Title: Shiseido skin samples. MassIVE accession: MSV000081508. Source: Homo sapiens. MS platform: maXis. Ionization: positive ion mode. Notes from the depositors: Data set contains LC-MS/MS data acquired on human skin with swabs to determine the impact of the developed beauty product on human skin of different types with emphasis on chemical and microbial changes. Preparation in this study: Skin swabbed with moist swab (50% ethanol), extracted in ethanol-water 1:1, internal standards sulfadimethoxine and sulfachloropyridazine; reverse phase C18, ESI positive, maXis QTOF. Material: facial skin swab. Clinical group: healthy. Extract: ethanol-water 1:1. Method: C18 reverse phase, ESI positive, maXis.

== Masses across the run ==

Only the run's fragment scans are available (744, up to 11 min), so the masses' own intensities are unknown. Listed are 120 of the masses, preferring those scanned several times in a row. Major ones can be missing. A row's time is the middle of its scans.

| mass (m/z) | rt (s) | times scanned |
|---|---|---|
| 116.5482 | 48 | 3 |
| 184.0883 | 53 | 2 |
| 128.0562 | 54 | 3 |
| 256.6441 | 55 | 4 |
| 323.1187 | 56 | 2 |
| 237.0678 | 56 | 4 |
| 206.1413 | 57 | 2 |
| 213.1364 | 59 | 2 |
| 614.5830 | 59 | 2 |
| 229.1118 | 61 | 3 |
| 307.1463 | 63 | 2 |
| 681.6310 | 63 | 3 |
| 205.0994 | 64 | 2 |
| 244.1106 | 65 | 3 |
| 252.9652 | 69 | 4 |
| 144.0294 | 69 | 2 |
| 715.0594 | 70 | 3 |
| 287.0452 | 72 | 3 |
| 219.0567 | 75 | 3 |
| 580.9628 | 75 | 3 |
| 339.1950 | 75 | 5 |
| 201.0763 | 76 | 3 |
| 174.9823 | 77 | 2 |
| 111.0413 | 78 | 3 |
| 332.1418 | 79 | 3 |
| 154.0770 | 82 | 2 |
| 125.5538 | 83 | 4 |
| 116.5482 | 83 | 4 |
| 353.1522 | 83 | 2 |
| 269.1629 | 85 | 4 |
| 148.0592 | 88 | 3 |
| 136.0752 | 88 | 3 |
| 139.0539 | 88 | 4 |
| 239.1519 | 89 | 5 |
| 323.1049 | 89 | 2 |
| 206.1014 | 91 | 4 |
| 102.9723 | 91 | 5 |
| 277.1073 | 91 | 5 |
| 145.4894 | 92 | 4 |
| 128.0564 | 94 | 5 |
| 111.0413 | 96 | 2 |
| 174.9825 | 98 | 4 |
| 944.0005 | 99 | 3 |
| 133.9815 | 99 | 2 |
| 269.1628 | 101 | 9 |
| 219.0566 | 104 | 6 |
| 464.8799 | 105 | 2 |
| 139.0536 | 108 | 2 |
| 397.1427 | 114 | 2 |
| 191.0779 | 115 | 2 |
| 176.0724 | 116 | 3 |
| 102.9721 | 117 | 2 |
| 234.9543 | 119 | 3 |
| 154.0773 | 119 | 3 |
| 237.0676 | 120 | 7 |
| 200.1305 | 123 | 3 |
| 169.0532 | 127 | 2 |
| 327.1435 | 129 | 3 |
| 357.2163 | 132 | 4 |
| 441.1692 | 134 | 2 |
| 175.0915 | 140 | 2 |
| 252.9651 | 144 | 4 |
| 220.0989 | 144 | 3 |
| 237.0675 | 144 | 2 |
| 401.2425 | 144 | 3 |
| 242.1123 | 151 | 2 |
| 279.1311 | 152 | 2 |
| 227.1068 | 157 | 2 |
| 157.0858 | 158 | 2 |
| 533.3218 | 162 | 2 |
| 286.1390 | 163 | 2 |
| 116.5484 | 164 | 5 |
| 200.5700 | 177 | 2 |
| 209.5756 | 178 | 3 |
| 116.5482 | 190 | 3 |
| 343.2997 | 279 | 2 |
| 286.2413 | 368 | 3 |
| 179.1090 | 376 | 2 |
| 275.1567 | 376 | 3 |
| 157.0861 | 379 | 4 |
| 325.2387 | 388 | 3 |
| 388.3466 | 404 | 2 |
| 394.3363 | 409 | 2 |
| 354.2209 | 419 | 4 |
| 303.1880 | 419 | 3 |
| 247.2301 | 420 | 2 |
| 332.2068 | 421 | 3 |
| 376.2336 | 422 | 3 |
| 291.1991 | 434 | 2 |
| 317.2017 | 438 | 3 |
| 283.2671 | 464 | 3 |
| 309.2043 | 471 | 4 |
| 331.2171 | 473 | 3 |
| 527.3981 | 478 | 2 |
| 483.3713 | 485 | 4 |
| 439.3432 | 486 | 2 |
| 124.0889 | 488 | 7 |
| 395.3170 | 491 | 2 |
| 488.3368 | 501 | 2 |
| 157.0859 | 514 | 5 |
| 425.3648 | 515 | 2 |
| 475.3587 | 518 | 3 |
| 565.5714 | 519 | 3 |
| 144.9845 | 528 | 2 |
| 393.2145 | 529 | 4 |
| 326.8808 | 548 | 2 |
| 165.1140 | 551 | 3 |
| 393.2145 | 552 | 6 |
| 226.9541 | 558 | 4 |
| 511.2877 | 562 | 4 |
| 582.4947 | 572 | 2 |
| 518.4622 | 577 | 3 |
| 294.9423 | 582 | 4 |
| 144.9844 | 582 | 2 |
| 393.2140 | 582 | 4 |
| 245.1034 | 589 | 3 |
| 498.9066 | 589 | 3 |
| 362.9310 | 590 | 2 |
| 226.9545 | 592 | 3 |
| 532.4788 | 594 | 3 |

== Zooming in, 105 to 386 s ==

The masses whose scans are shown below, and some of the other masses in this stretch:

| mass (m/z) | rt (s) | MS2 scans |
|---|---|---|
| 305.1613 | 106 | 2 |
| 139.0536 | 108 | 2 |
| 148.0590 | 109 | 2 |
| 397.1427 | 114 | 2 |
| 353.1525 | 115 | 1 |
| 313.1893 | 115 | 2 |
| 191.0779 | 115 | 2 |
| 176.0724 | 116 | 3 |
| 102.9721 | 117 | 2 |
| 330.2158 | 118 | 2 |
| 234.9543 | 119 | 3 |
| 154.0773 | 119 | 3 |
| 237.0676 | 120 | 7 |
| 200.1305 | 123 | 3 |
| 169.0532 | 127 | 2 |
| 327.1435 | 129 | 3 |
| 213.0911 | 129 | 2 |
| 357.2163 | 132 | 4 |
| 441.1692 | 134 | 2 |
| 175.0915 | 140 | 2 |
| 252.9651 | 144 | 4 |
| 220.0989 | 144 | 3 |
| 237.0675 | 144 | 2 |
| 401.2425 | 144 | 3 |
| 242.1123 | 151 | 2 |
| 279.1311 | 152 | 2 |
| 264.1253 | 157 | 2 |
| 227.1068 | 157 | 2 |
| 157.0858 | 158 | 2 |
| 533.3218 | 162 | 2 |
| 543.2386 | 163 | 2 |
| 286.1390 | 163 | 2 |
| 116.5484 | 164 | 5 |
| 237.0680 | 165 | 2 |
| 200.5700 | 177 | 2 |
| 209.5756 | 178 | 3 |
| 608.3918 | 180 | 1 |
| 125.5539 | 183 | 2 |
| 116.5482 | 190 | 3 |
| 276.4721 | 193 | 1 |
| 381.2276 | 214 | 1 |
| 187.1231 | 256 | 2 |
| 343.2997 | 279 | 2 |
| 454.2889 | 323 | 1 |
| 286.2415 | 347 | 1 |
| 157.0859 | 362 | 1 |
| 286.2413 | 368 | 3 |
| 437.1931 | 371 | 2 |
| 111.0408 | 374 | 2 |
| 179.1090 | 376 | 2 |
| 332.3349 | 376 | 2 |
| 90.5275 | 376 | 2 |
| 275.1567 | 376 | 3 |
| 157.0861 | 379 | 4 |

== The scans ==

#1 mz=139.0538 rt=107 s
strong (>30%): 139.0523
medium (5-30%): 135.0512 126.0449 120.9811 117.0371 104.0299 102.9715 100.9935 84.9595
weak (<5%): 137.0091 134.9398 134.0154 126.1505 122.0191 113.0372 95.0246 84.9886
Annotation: Reads as inorganic or metal-containing ion.

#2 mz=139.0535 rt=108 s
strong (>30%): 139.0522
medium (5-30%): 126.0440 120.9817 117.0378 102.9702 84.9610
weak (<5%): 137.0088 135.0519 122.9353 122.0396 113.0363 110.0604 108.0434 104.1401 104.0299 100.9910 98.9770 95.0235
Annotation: Reads as inorganic or metal-containing ion.

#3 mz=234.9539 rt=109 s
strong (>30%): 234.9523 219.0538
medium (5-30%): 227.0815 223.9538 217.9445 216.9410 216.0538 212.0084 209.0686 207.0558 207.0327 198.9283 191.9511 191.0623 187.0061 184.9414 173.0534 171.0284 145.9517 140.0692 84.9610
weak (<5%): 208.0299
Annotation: Reads as inorganic or metal-containing ion. This scan alone may not settle the call.

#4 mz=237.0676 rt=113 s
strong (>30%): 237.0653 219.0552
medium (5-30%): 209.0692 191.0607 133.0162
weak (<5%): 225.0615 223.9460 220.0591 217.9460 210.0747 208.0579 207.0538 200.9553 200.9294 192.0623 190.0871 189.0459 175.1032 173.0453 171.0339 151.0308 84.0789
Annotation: Precursor loses H2O to 219.0552, CH2O2 to 191.0607. Tentative composition C14H9N2O2+. This scan alone may not settle the call.

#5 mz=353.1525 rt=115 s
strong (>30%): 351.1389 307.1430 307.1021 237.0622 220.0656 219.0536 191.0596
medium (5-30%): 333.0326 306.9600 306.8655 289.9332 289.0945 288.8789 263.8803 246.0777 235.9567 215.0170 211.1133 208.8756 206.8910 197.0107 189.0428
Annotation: Tentative composition C20H21N2O4+. This scan alone may not settle the call. Some main peaks are unassigned, so the spectrum may be mixed.

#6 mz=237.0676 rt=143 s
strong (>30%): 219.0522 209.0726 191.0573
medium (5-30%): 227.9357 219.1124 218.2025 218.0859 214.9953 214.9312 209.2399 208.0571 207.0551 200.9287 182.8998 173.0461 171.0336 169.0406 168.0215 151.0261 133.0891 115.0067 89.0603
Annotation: Precursor loses CO to 209.0726. No formula scored well. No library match.

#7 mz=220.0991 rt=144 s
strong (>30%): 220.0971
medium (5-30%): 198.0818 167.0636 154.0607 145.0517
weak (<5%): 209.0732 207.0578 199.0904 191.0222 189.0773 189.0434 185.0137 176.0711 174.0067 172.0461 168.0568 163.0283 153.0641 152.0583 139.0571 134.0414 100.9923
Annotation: Tentative composition C12H14NO3+. This scan alone may not settle the call.

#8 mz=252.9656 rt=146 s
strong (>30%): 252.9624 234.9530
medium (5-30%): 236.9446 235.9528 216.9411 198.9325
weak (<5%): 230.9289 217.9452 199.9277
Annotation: Reads as inorganic or metal-containing ion.

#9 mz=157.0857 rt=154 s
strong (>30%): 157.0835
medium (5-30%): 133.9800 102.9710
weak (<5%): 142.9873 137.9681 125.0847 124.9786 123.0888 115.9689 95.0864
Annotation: Reads as inorganic or metal-containing ion. This scan alone may not settle the call.

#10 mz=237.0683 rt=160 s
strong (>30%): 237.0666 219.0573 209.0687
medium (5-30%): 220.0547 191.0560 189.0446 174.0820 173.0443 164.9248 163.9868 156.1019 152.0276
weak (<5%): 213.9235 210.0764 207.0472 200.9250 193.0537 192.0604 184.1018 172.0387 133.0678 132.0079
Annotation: Precursor loses H2O to 219.0573. Tentative composition C14H9N2O2+. This scan alone may not settle the call.

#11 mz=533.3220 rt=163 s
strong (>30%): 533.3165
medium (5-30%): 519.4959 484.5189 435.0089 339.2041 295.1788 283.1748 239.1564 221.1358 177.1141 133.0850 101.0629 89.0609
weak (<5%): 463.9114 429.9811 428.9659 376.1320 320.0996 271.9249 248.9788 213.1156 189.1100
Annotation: Tentative composition C23H49O13+. This scan alone may not settle the call.

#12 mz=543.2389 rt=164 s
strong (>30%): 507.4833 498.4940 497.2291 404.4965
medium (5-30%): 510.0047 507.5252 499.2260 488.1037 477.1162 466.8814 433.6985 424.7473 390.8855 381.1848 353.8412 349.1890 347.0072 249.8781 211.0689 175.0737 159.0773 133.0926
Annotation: Precursor loses CH2O2 to 497.2291, C6H10O5 to 381.1848. No formula scored well. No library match.

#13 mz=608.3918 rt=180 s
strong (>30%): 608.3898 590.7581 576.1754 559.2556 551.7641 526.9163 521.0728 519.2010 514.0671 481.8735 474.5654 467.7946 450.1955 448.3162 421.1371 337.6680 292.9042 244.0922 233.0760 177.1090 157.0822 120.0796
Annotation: Tentative composition C26H58NO14+. This scan alone may not settle the call. Some main peaks are unassigned, so the spectrum may be mixed.

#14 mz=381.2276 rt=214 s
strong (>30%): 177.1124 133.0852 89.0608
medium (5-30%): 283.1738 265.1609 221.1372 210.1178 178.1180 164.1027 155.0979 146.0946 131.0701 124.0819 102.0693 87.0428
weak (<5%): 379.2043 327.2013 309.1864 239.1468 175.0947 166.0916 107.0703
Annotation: By mass alone: 89.0608 C4H9O2+, 87.0428 C4H7O2+. No formula scored well. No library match.

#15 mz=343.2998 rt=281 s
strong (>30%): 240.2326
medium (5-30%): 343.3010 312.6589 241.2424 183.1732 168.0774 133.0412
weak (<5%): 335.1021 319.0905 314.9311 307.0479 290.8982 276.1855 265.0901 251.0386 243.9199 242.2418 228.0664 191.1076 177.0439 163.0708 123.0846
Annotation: Tentative composition C19H39N2O3+. This scan alone may not settle the call.

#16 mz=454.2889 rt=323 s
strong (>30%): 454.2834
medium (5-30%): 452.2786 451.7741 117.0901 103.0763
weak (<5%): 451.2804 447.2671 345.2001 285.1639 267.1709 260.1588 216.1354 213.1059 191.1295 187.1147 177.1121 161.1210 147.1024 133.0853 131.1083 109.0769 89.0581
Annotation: By mass alone: 131.1083 C7H15O2+, 109.0769 C6H9N2+, 89.0581 C4H9O2+. No formula scored well. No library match.

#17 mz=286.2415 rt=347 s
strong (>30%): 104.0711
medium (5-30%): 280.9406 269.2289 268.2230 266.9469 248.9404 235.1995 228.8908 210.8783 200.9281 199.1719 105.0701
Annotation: Tentative composition C16H32NO3+. This scan alone may not settle the call.
Chance of each structure for C16H31NO3 [M+H]+: 3-[dodecanoyl(methyl)amino]propanoic acid, CCCCCCCCCCCC(=O)N(C)CCC(=O)O (0.12); 3-(dodecanoylamino)-2-methylpropanoic acid, CCCCCCCCCCCC(=O)NCC(C)C(=O)O (0.07); something else (0.81)

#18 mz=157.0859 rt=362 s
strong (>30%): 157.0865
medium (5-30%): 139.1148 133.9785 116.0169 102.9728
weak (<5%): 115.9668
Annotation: Reads as inorganic or metal-containing ion. This scan alone may not settle the call.

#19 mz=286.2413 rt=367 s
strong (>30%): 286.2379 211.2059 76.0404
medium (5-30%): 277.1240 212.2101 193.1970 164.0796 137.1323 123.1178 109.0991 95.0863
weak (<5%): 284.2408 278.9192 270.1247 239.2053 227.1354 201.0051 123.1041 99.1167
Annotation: Assigned ions: 211.2059 C14H27O+, 76.0404 C2H6NO2+. [M+H]+ of C16H31NO3; probably Gly-C14:0, CCCCCCCCCCCCCC(=O)NCC(=O)O or a near isomer. Likely class: Carboxylic acids and derivatives.

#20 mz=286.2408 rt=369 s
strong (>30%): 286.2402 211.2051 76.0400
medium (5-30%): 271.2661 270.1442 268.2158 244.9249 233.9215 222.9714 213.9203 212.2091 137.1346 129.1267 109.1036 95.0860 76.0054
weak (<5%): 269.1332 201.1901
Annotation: [M+H]+ of C16H31NO3; probably Gly-C14:0, CCCCCCCCCCCCCC(=O)NCC(=O)O or a near isomer. Likely class: Carboxylic acids and derivatives. This scan alone may not settle the call.
Chance of each structure for C16H31NO3 [M+H]+: Gly-C14:0, CCCCCCCCCCCCCC(=O)NCC(=O)O (0.35); something else (0.65)

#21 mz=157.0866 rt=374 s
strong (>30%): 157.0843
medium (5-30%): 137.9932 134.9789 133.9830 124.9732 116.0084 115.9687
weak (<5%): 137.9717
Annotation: Reads as inorganic or metal-containing ion. This scan alone may not settle the call.

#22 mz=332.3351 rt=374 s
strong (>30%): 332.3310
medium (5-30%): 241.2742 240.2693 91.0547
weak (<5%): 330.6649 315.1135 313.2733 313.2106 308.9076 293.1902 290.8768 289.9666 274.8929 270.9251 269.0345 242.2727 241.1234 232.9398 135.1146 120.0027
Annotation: Benzyl-dimethyl-tetradecylammonium, CCCCCCCCCCCCCC[N+](C)(C)Cc1ccccc1 or a close isomer (C23H42N, [M]+). Likely class: Benzene and substituted derivatives. This scan alone may not settle the call.
Chance of each structure: Benzyl-dimethyl-tetradecylammonium, CCCCCCCCCCCCCC[N+](C)(C)Cc1ccccc1 as [M]+ (0.39); Piptamine(antibiotic), CCCCCCCCCCCCCCCN(C)Cc1ccccc1 as [M+H]+ (0.04); something else (0.57)

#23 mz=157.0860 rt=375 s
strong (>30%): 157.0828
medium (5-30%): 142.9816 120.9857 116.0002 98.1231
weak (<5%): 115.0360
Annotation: Reads as inorganic or metal-containing ion. This scan alone may not settle the call.

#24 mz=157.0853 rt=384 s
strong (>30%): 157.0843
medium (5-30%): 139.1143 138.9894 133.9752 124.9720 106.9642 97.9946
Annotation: Reads as inorganic or metal-containing ion. This scan alone may not settle the call.

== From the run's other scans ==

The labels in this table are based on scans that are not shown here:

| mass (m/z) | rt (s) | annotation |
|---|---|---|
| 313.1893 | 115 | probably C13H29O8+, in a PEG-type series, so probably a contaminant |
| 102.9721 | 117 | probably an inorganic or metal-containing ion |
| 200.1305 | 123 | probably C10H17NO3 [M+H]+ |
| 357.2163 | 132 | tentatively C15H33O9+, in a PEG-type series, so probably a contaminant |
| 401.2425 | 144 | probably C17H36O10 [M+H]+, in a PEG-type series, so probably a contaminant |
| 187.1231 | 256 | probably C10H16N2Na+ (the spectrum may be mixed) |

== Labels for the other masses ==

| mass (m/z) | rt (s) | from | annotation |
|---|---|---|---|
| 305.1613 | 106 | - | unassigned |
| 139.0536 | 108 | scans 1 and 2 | probably an inorganic or metal-containing ion, in a PEG-type series, so probably a contaminant |
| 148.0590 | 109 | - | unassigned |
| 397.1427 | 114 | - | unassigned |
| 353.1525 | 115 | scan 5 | tentatively C20H21N2O4+ (the spectrum may be mixed) |
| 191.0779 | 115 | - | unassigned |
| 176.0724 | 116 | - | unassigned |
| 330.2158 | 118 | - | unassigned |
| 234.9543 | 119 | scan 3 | probably an inorganic or metal-containing ion |
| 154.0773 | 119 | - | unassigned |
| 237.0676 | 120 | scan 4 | tentatively C14H9N2O2+ |
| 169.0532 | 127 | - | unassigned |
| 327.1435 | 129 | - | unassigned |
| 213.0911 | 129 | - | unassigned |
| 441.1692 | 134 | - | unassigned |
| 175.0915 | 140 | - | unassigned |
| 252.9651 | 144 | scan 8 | probably an inorganic or metal-containing ion |
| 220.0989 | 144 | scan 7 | tentatively C12H14NO3+ |
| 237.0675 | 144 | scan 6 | unassigned |
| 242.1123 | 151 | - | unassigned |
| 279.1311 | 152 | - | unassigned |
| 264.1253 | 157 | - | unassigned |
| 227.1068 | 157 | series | likely a PEG-type polymer or detergent, in a series 44.026 Da apart in neutral mass |
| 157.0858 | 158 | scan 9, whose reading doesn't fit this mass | unassigned |
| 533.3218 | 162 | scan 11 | tentatively C23H49O13+, in a PEG-type series, so probably a contaminant |
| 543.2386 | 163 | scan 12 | unassigned |
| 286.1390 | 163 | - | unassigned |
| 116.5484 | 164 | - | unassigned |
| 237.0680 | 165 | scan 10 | tentatively C14H9N2O2+ |
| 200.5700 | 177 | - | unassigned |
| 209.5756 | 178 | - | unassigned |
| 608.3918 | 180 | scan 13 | tentatively C26H58NO14+ (the spectrum may be mixed) |
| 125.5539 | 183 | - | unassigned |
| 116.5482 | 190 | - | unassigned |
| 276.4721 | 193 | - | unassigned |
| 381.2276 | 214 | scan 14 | unassigned |
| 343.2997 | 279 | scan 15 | tentatively C19H39N2O3+ |
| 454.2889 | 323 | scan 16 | unassigned |
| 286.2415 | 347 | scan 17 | tentatively C16H32NO3+ |
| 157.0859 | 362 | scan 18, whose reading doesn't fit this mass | unassigned |
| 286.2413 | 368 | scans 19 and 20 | likely Gly-C14:0 or an isomer, C16H31NO3 [M+H]+ |
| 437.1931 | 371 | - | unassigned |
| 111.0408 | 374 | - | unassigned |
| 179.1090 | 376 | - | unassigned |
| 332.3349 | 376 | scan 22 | likely Benzyl-dimethyl-tetradecylammonium or an isomer, C23H42N [M]+, usually a lab contaminant |
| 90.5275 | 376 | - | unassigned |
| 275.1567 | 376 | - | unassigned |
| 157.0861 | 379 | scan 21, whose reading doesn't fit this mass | unassigned |